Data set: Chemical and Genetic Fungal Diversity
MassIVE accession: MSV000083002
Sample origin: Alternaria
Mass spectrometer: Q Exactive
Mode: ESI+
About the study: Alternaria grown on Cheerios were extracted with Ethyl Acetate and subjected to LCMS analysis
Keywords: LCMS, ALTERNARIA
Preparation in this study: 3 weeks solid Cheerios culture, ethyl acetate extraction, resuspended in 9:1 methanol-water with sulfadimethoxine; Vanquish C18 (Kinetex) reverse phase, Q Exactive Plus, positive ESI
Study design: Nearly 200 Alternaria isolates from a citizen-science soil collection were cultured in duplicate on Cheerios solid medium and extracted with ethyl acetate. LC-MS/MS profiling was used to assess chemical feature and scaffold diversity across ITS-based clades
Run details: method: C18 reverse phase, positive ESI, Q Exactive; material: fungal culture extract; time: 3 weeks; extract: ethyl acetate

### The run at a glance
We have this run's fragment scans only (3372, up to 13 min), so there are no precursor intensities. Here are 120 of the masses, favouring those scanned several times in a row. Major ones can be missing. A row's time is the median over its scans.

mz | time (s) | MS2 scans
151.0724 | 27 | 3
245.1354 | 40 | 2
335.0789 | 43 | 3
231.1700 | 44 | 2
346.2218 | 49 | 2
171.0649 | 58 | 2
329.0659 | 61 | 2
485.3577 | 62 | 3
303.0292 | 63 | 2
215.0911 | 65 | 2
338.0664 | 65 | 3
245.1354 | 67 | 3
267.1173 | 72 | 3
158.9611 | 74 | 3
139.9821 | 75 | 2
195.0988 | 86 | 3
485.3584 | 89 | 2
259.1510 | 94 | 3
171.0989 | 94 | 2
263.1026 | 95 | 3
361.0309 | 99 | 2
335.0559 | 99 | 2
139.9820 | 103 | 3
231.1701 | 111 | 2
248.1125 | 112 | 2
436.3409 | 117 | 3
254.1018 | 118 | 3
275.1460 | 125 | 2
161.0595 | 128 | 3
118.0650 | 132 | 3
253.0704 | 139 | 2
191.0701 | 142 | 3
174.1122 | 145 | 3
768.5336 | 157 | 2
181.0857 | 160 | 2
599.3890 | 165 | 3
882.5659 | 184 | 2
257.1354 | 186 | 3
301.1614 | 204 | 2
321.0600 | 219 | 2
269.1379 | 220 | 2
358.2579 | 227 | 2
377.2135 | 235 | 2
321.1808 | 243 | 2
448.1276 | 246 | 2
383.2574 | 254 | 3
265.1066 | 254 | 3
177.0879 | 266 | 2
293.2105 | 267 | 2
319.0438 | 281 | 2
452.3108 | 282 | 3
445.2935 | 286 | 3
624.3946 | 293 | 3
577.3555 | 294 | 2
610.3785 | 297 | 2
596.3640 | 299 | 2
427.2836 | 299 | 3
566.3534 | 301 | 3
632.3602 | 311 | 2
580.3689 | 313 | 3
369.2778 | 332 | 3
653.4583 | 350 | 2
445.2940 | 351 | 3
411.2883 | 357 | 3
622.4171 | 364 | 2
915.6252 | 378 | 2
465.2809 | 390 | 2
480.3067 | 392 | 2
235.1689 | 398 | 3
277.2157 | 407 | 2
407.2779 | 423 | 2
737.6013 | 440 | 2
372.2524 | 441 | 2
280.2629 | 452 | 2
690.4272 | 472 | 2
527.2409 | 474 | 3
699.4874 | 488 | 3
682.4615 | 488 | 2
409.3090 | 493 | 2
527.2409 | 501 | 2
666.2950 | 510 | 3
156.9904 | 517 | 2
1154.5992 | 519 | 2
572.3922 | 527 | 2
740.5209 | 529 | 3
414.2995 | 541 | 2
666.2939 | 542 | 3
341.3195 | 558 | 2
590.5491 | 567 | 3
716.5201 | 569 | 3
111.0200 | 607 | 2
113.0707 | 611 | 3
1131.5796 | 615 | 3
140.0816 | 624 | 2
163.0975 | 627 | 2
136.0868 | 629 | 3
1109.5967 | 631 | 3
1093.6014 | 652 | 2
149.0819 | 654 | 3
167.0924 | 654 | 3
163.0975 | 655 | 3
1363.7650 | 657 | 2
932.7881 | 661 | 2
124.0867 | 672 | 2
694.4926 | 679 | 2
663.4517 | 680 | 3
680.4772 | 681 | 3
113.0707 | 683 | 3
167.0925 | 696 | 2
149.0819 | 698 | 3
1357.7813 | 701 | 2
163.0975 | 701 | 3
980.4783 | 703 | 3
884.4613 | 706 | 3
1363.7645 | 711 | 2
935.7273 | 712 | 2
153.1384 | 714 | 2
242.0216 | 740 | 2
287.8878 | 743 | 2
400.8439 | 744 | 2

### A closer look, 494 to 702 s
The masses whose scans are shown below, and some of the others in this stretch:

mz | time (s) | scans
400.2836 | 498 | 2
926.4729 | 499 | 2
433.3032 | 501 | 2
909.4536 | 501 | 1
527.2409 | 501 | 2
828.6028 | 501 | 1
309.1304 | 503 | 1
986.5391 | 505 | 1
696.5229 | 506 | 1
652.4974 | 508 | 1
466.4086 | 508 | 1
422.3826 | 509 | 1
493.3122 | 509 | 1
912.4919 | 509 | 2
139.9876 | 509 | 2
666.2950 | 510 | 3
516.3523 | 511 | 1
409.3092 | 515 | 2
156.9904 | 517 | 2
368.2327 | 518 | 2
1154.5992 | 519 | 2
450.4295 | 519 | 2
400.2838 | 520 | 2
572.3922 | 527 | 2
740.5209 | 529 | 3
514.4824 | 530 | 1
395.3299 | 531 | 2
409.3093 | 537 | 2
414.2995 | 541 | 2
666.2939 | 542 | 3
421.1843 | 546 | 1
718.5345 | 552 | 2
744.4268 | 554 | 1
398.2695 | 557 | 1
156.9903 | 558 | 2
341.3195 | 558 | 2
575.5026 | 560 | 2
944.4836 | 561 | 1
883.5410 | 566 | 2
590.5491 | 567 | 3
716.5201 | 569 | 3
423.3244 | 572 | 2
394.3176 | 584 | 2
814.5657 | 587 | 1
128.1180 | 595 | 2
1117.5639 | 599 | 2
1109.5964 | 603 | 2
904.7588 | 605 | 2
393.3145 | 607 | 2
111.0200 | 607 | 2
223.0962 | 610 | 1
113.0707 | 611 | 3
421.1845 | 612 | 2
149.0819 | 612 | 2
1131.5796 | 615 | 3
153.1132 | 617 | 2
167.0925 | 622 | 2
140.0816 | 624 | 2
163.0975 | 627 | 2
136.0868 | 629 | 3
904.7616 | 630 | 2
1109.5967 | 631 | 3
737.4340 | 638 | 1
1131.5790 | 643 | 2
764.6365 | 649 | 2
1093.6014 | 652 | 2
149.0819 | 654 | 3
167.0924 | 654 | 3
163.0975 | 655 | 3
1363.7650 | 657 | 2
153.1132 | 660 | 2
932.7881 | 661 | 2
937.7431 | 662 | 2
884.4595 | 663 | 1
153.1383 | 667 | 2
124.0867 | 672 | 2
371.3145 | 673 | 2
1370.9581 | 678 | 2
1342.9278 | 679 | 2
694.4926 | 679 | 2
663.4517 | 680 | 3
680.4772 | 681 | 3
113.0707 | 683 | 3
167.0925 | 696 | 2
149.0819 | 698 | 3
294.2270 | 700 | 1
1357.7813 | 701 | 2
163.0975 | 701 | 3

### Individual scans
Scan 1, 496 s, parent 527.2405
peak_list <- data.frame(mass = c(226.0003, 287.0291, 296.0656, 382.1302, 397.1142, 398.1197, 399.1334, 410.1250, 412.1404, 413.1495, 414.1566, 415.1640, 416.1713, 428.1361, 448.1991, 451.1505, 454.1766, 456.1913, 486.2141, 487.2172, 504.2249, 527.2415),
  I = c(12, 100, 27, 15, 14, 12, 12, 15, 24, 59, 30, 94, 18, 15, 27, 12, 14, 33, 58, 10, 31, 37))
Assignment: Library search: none. Formula candidates: C25H39N2O8S+, score 0.25.

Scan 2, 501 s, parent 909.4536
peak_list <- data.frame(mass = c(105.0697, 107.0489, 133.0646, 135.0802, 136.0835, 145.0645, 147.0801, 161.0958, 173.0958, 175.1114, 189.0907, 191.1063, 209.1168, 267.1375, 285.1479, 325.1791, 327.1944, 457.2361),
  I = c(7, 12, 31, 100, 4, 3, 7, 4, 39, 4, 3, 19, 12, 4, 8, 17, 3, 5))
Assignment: Fragment formulas: 191.1063 C12H15O2+, 173.0958 C12H13O+, 135.0802 C9H11O+, 133.0646 C9H9O+. Tentatively CC(C)(c1ccc(OCC(O)COc2ccc(C(C)(C)c3ccc(OCC4CO4)cc3)cc2)cc1)c1ccc(OCC(O)COc2ccc(C(C)(C)c3ccc(OCC4CO4)cc3)cc2)cc1 (C57H64O10, [M+H]+). Estimated probability 0.56.
Candidates for C57H64O10 [M+H]+, with the chance of each: 0.56 CC(C)(c1ccc(OCC(O)COc2ccc(C(C)(C)c3ccc(OCC4CO4)cc3)cc2)cc1)c1ccc(OCC(O)COc2ccc(C(C)(C)c3ccc(OCC4CO4)cc3)cc2)cc1; 0.44 something else

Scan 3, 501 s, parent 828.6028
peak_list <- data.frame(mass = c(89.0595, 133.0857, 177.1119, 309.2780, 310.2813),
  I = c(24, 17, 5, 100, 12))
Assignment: [M+NH4]+ of C42H82O14; a weak lead is CCCCCCCCC=CCCCCCCCC(=O)OCCOCCOCCOCCOCCOCCOCCOCCOCCOCCOCCOCCO or something close to it. Estimated probability 0.69.

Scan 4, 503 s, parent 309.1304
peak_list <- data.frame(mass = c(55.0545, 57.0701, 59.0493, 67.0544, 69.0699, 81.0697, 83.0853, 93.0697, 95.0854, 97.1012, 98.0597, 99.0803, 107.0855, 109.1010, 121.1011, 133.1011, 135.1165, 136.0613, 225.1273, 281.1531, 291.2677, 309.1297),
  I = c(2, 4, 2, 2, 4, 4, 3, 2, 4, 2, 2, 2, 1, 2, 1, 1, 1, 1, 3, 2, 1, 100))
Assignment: Assigned ions: 95.0854 C7H11+, 81.0697 C6H9+, 69.0699 C5H9+, 57.0701 C4H9+. Ion C14H22NaO6+, likely [M+Na]+ of C14H22O6; structure open. Estimated probability 0.72.

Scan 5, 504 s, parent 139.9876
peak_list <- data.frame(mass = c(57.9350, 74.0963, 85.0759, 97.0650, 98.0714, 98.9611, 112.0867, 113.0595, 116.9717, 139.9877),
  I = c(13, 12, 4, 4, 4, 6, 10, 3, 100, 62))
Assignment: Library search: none. No confident formula.

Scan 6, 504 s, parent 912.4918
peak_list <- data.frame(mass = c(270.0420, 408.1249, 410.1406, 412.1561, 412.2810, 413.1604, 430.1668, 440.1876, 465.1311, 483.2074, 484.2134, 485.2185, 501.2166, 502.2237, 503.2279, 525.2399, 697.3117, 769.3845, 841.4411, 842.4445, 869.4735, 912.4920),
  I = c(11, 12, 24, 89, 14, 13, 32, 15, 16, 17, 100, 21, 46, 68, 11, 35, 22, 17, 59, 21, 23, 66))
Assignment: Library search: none. No confident formula.

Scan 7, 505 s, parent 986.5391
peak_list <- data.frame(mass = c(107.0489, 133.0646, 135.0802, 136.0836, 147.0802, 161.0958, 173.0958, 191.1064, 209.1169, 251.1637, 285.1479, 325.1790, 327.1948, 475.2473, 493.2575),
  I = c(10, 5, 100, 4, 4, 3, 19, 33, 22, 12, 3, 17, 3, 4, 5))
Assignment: Fragment formulas: 209.1169 C12H17O3+, 191.1064 C12H15O2+, 173.0958 C12H13O+, 135.0802 C9H11O+. Ion C60H76NO11+, likely [M+NH4]+ of C60H72O11; structure open. Estimated probability 0.74.
Candidates for C60H72O11 [M+NH4]+, with the chance of each: 0.13 CC(C)OCC(O)COc1ccc(C(C)(C)c2ccc(OCC(O)COc3ccc(C(C)(C)c4ccc(OCC(O)COc5ccc(C(C)(C)c6ccc(OCC7CO7)cc6)cc5)cc4)cc3)cc2)cc1 (in silico); 0.87 something else

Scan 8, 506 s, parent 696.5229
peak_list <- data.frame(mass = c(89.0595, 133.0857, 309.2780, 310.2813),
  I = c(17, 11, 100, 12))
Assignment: Fragments: 309.2780 C20H37O2+, 133.0857 C6H13O3+, 89.0595 C4H9O2+. [M+NH4]+ of C36H70O11; a weak lead is CCCCCCCCC=CCCCCCCCC(=O)OCCOCCOCCOCCOCCOCCOCCOCCOCCO or something close to it. Estimated probability 0.65. Likely class: Fatty Acyls.

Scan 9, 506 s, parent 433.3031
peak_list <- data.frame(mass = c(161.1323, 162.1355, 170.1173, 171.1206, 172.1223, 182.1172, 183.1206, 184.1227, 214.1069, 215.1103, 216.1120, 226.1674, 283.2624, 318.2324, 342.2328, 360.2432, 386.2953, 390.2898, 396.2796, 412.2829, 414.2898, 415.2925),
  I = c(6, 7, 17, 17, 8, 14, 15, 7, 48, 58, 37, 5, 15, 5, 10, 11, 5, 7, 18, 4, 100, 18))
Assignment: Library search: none. No confident formula. By mass alone: 170.1173 C9H16NO2+, 161.1323 C12H17+.

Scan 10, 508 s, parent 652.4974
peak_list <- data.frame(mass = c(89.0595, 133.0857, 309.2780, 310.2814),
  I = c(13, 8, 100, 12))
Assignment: [M+NH4]+ of C34H66O10; a weak lead is CCCCCCCCC=CCCCCCCCC(=O)OCCOCCOCCOCCOCCOCCOCCOCCO or something close to it. Estimated probability 0.59. Likely class: Fatty Acyls.

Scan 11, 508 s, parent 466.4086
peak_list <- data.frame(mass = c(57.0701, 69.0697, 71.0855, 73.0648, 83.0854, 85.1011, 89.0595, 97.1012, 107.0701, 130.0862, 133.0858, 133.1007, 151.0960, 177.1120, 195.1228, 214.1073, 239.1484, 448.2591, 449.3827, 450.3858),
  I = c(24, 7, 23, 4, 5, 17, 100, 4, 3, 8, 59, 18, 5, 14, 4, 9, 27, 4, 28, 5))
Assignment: Fragment formulas: 449.3827 C25H53O6+, 239.1484 C10H23O6+. [M+NH4]+ of C25H52O6; a weak lead is CCCCCCCCCCCCCCCOCCOCCOCCOCCOCCO or something close to it. Estimated probability 0.51. Likely class: Organooxygen compounds.

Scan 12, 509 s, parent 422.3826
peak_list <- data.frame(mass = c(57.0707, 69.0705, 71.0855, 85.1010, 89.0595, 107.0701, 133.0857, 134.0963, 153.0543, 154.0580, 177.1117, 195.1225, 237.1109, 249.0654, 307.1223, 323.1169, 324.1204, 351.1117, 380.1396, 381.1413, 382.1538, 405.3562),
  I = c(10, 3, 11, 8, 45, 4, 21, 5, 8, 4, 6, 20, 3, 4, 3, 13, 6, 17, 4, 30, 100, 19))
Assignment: Fragment formulas: 405.3562 C23H49O5+, 195.1225 C8H19O5+, 71.0855 C5H11+, 57.0707 C4H9+. Ion formula C23H52NO5+; adduct and structure open. Much of the strong signal is not assigned to this ion.

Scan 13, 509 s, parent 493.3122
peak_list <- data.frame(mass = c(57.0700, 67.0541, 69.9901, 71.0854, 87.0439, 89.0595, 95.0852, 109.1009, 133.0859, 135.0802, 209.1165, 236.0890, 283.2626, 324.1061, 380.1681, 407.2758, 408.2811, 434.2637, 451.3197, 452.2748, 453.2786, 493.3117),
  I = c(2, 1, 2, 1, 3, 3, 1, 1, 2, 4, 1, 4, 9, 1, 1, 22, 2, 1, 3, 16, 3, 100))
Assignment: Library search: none. Formula candidates: C26H46NaO7+, score 0.08. By mass alone: 135.0802 C9H11O+, 133.0859 C6H13O3+, 89.0595 C4H9O2+, 87.0439 C4H7O2+, 57.0700 C4H9+. Possible markers: 89.0595 (polyethylene glycol unit).

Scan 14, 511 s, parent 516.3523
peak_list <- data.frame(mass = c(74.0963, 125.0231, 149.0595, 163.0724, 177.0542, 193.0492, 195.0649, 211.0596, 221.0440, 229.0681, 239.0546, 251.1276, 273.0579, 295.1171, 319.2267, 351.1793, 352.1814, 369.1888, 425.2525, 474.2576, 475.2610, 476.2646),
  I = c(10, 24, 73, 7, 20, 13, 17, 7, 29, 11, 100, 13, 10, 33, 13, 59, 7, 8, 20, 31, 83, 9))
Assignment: Fragment formulas: 239.0546 C11H11O6+, 221.0440 C11H9O5+, 149.0595 C9H9O2+, 125.0231 C6H5O3+. Ion C27H50NO8+, likely [M+NH4]+ of C27H46O8; structure open. Estimated probability 0.79.

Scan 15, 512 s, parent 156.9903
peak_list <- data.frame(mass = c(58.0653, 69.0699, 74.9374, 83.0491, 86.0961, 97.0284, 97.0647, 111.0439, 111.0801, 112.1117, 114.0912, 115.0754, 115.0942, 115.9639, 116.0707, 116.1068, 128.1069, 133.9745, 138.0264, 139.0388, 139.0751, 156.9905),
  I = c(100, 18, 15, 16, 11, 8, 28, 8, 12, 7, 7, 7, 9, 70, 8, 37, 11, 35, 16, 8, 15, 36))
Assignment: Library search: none. No confident formula.

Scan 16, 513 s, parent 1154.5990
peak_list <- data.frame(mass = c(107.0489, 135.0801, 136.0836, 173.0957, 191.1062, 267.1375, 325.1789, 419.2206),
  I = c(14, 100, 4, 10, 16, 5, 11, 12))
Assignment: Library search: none. No confident formula. By mass alone: 135.0801 C9H11O+, 107.0489 C7H7O+.

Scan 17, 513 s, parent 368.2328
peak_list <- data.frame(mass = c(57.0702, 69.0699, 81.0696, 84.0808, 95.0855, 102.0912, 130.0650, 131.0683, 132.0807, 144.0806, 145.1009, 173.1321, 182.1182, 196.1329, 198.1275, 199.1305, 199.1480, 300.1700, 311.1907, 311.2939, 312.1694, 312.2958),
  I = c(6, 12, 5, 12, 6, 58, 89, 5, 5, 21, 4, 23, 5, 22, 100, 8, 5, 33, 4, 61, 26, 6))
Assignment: Assigned ions: 312.1694 C18H22N3O2+, 300.1700 C17H22N3O2+, 198.1275 C14H16N+, 173.1321 C13H17+, 130.0650 C9H8N+, 102.0912 C5H12NO+. Ion C22H30N3O2+, likely [M+H]+ of C22H29N3O2; structure open. Estimated probability 1.00.

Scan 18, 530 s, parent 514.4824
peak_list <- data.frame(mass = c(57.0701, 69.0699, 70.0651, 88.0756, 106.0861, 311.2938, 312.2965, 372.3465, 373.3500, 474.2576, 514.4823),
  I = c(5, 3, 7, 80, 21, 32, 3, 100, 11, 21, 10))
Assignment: Assigned product ions: 372.3465 C22H46NO3+, 311.2938 C20H39O2+, 57.0701 C4H9+. Precursor ion composition C31H64NO4+; no structure assigned.

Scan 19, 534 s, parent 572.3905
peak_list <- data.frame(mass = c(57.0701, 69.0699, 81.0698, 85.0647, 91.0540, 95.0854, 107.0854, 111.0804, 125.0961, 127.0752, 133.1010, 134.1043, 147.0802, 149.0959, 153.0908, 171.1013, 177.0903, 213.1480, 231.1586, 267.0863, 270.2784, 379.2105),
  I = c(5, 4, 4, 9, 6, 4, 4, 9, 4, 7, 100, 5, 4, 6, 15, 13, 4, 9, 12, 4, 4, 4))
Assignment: Peaks explained: 231.1586 C12H23O4+, 213.1480 C12H21O3+, 171.1013 C9H15O3+, 153.0908 C9H13O2+, 133.1010 C10H13+, 85.0647 C5H9O+. Ion C34H54NO6+, likely [M+NH4]+ of C34H50O6; structure open. Estimated probability 0.85.

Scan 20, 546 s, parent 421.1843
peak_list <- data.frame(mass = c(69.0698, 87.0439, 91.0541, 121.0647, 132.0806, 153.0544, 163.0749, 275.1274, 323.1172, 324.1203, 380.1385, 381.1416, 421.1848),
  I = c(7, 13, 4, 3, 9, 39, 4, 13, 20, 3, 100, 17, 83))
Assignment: Assigned ions: 275.1274 C16H19O4+, 153.0544 C8H9O3+, 87.0439 C4H7O2+, 69.0698 C5H9+. Ion C22H29O8+, likely [M+H]+ of C22H28O8; structure open.

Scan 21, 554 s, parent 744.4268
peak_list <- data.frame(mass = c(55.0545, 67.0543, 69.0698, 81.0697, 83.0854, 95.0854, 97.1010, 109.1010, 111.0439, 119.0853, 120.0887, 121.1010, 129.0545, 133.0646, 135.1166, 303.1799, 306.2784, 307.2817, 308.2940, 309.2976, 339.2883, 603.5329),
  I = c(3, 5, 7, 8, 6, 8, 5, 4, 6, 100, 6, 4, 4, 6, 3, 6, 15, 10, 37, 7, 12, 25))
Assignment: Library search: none. No confident formula. By mass alone: 119.0853 C9H11+, 95.0854 C7H11+, 83.0854 C6H11+, 81.0697 C6H9+, 69.0698 C5H9+.

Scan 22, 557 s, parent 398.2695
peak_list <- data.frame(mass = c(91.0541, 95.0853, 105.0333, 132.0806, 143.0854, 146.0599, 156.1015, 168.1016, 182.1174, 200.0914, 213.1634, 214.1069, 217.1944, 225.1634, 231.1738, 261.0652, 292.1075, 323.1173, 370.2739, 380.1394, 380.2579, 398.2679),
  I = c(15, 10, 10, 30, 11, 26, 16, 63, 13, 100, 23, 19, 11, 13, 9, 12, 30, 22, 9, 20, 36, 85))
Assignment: Peaks explained: 380.2579 C25H34NO2+, 168.1016 C9H14NO2+. Ion formula probably C25H36NO3+. Estimated probability 0.59.
Candidates, with the chance of each: 0.14 CC1CC(C)C2C(C=CC(C3(C)OC3C)C2C(=O)C2=C(O)C(C(C)C)N(C)C2=O)C1 as [M+H-H2O]+; 0.04 CC=C(C)C1C(C)=CC2C=CCC(C)C2C1C(O)=C1C(=O)C(C(C)C)N(C)C1=O as [M+H]+ (in silico); 0.82 something else

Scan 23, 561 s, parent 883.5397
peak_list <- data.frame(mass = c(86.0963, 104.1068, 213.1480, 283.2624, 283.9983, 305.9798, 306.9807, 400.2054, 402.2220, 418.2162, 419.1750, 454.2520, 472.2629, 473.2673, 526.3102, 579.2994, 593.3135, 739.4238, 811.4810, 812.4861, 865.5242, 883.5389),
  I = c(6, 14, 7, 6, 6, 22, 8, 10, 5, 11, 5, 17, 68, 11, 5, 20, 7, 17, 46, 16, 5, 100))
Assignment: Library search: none. No confident formula. By mass alone: 104.1068 C5H14NO+, 86.0963 C5H12N+. Possible markers: 104.1068 (choline).

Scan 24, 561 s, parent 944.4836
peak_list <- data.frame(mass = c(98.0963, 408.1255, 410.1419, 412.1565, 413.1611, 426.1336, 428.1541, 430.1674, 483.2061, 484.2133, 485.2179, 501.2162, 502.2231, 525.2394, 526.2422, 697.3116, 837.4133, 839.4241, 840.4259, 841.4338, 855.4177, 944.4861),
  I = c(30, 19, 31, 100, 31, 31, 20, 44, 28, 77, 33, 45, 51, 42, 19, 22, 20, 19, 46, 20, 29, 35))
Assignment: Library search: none. No confident formula. By mass alone: 98.0963 C6H12N+.

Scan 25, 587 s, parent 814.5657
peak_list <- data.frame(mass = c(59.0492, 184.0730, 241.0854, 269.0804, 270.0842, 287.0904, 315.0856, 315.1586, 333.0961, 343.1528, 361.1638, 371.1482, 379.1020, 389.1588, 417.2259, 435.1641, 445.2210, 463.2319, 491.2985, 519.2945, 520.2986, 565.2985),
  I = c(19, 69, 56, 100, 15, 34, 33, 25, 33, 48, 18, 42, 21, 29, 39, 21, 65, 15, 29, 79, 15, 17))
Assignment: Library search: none. No confident formula. By mass alone: 59.0492 C3H7O+.

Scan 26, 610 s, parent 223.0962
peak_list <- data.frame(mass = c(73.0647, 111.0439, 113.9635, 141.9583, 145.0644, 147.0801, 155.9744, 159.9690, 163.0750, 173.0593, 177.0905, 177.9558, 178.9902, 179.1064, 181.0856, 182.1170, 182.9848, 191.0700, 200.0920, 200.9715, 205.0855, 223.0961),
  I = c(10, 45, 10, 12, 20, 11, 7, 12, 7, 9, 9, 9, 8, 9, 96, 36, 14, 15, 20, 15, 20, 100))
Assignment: Fragment formulas: 205.0855 C12H13O3+, 191.0700 C11H11O3+, 181.0856 C10H13O3+, 147.0801 C10H11O+, 145.0644 C10H9O+, 111.0439 C6H7O2+. Ion C12H15O4+, likely [M+H]+ of C12H14O4; structure open. Estimated probability 0.86.

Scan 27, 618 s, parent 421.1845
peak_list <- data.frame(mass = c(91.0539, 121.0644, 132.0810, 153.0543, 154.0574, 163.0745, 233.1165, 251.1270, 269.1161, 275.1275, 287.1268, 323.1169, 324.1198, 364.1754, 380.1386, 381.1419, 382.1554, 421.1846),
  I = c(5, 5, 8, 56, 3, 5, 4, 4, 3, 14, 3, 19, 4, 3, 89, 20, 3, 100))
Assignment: Fragment formulas: 275.1275 C16H19O4+, 233.1165 C14H17O3+, 163.0745 C10H11O2+, 153.0543 C8H9O3+, 121.0644 C8H9O+, 91.0539 C7H7+. Ion C22H29O8+, likely [M+H]+ of C22H28O8; structure open.

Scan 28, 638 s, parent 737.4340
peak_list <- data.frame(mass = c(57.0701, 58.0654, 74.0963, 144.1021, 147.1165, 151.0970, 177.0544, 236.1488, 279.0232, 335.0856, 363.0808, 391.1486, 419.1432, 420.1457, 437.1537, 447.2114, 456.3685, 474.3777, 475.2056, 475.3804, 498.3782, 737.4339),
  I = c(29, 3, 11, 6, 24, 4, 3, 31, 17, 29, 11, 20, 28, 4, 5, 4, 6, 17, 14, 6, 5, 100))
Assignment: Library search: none. No confident formula. By mass alone: 147.1165 C11H15+, 144.1021 C7H14NO2+, 74.0963 C4H12N+, 58.0654 C3H8N+, 57.0701 C4H9+.

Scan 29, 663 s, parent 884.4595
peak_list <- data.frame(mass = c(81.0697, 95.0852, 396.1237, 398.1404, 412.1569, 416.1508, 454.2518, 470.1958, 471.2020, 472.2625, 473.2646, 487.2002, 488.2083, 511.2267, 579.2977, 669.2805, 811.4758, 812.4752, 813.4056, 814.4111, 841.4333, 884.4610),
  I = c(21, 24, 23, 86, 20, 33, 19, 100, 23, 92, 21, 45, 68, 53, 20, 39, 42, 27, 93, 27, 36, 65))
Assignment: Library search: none. No confident formula. By mass alone: 95.0852 C7H11+, 81.0697 C6H9+.

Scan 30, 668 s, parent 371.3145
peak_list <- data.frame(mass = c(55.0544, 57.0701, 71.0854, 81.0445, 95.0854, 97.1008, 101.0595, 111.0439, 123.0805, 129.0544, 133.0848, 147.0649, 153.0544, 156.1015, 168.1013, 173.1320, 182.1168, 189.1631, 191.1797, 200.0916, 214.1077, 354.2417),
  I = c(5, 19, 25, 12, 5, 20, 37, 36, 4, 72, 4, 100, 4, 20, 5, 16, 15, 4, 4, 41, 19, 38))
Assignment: Assigned product ions: 147.0649 C6H11O4+, 129.0544 C6H9O3+. Ion formula C22H43O4+; adduct and structure open. Estimated probability 0.98.

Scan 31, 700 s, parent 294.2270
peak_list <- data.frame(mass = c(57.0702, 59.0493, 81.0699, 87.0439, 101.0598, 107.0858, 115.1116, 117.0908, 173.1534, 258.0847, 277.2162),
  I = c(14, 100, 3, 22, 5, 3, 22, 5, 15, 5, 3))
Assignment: Assigned ions: 173.1534 C10H21O2+, 115.1116 C7H15O+, 101.0598 C5H9O2+, 87.0439 C4H7O2+, 59.0493 C3H7O+, 57.0702 C4H9+. Ion formula C14H32NO5+; adduct and structure open. Estimated probability 1.00.

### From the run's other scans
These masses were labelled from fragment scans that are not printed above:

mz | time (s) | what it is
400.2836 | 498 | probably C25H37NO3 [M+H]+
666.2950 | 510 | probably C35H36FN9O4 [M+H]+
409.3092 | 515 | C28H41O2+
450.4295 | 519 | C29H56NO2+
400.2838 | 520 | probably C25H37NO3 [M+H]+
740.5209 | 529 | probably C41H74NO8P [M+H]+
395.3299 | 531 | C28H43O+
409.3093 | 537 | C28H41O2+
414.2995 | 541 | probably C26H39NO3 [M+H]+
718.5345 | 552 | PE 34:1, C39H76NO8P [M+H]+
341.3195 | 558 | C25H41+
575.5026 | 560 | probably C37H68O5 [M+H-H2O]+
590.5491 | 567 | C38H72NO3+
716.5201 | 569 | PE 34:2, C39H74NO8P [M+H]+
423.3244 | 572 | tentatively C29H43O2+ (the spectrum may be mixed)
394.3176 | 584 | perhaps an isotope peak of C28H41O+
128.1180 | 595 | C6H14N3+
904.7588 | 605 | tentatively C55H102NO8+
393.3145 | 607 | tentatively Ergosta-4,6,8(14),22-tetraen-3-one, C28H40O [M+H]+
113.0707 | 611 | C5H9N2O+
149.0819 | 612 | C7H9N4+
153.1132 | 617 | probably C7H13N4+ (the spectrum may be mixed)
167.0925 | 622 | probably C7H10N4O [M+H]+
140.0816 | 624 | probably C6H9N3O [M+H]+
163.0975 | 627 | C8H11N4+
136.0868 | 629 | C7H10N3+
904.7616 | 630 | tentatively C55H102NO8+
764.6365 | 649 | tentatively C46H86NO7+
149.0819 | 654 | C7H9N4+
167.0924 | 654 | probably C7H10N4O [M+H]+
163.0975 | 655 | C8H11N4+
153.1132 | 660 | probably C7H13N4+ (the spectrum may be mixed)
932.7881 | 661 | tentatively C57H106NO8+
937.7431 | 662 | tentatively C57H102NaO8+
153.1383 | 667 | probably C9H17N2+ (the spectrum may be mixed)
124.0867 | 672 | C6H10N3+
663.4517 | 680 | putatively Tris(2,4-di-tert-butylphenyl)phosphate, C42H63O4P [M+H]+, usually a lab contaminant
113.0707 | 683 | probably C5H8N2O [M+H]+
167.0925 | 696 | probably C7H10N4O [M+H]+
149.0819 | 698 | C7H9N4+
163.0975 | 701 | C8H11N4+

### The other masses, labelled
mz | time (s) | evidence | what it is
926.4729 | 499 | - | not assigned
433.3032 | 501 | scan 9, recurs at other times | not assigned (perhaps background, or a peak's tail)
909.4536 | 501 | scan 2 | tentatively CC(C)(c1ccc(OCC(O)COc2ccc(C(C)(C)c3ccc(OCC4CO4)cc3)cc2)cc1)c1ccc(OCC(O)COc2ccc(C(C)(C)c3ccc(OCC4CO4)cc3)cc2)cc1, C57H64O10 [M+H]+, usually a lab contaminant
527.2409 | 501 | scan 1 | not assigned
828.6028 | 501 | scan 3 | tentatively CCCCCCCCC=CCCCCCCCC(=O)OCCOCCOCCOCCOCCOCCOCCOCCOCCOCCOCCOCCO or an isomer, C42H82O14 [M+NH4]+, usually a lab contaminant
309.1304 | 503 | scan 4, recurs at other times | probably C14H22O6 [M+Na]+ (perhaps background, or a peak's tail)
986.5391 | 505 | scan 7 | probably C60H72O11 [M+NH4]+
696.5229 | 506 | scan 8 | tentatively CCCCCCCCC=CCCCCCCCC(=O)OCCOCCOCCOCCOCCOCCOCCOCCOCCO or an isomer, C36H70O11 [M+NH4]+, usually a lab contaminant
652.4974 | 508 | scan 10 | tentatively CCCCCCCCC=CCCCCCCCC(=O)OCCOCCOCCOCCOCCOCCOCCOCCO or an isomer, C34H66O10 [M+NH4]+, usually a lab contaminant
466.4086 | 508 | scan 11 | tentatively CCCCCCCCCCCCCCCOCCOCCOCCOCCOCCO or an isomer, C25H52O6 [M+NH4]+, usually a lab contaminant
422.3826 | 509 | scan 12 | probably C23H52NO5+ (the spectrum may be mixed)
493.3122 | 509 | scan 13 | not assigned
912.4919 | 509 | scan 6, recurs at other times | not assigned (perhaps background, or a peak's tail)
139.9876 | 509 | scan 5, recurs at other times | not assigned (perhaps background, or a peak's tail)
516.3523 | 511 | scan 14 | probably C27H46O8 [M+NH4]+
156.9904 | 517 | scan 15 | not assigned
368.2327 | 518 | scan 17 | probably C22H29N3O2 [M+H]+
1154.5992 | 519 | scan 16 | not assigned
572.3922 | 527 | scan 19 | probably C34H50O6 [M+NH4]+
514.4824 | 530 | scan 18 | C31H64NO4+
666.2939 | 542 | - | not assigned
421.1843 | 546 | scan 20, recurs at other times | probably C22H28O8 [M+H]+ (perhaps background, or a peak's tail)
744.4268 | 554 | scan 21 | not assigned
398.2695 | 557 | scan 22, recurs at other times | tentatively C25H36NO3+ (perhaps background, or a peak's tail)
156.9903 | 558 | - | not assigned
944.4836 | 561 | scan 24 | not assigned
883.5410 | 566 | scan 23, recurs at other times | not assigned (perhaps background, or a peak's tail)
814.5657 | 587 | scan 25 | not assigned
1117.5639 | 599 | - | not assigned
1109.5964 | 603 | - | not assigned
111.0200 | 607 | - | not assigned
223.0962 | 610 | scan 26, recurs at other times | probably C12H14O4 [M+H]+ (perhaps background, or a peak's tail)
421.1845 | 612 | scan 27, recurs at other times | probably C22H28O8 [M+H]+ (perhaps background, or a peak's tail)
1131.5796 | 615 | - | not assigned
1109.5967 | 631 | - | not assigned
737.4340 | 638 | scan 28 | not assigned
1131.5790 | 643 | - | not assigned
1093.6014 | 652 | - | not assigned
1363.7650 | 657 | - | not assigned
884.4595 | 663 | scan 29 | not assigned
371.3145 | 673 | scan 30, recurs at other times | C22H43O4+ (perhaps background, or a peak's tail)
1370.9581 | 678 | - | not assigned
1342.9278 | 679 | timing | probably [2M+NH4]+ of the molecule that gives 663.4517 (putatively Tris(2,4-di-tert-butylphenyl)phosphate), usually a lab contaminant
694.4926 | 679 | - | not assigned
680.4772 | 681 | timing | probably [M+NH4]+ of the molecule that gives 663.4517 (putatively Tris(2,4-di-tert-butylphenyl)phosphate), usually a lab contaminant
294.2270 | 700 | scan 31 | C14H32NO5+
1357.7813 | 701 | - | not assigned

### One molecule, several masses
- At 680 s, 3 masses probably come from one molecule, putatively Tris(2,4-di-tert-butylphenyl)phosphate (C42H63O4P), usually a lab contaminant: 663.4517 [M+H]+, 680.4772 [M+NH4]+ and 1342.9278 [2M+NH4]+.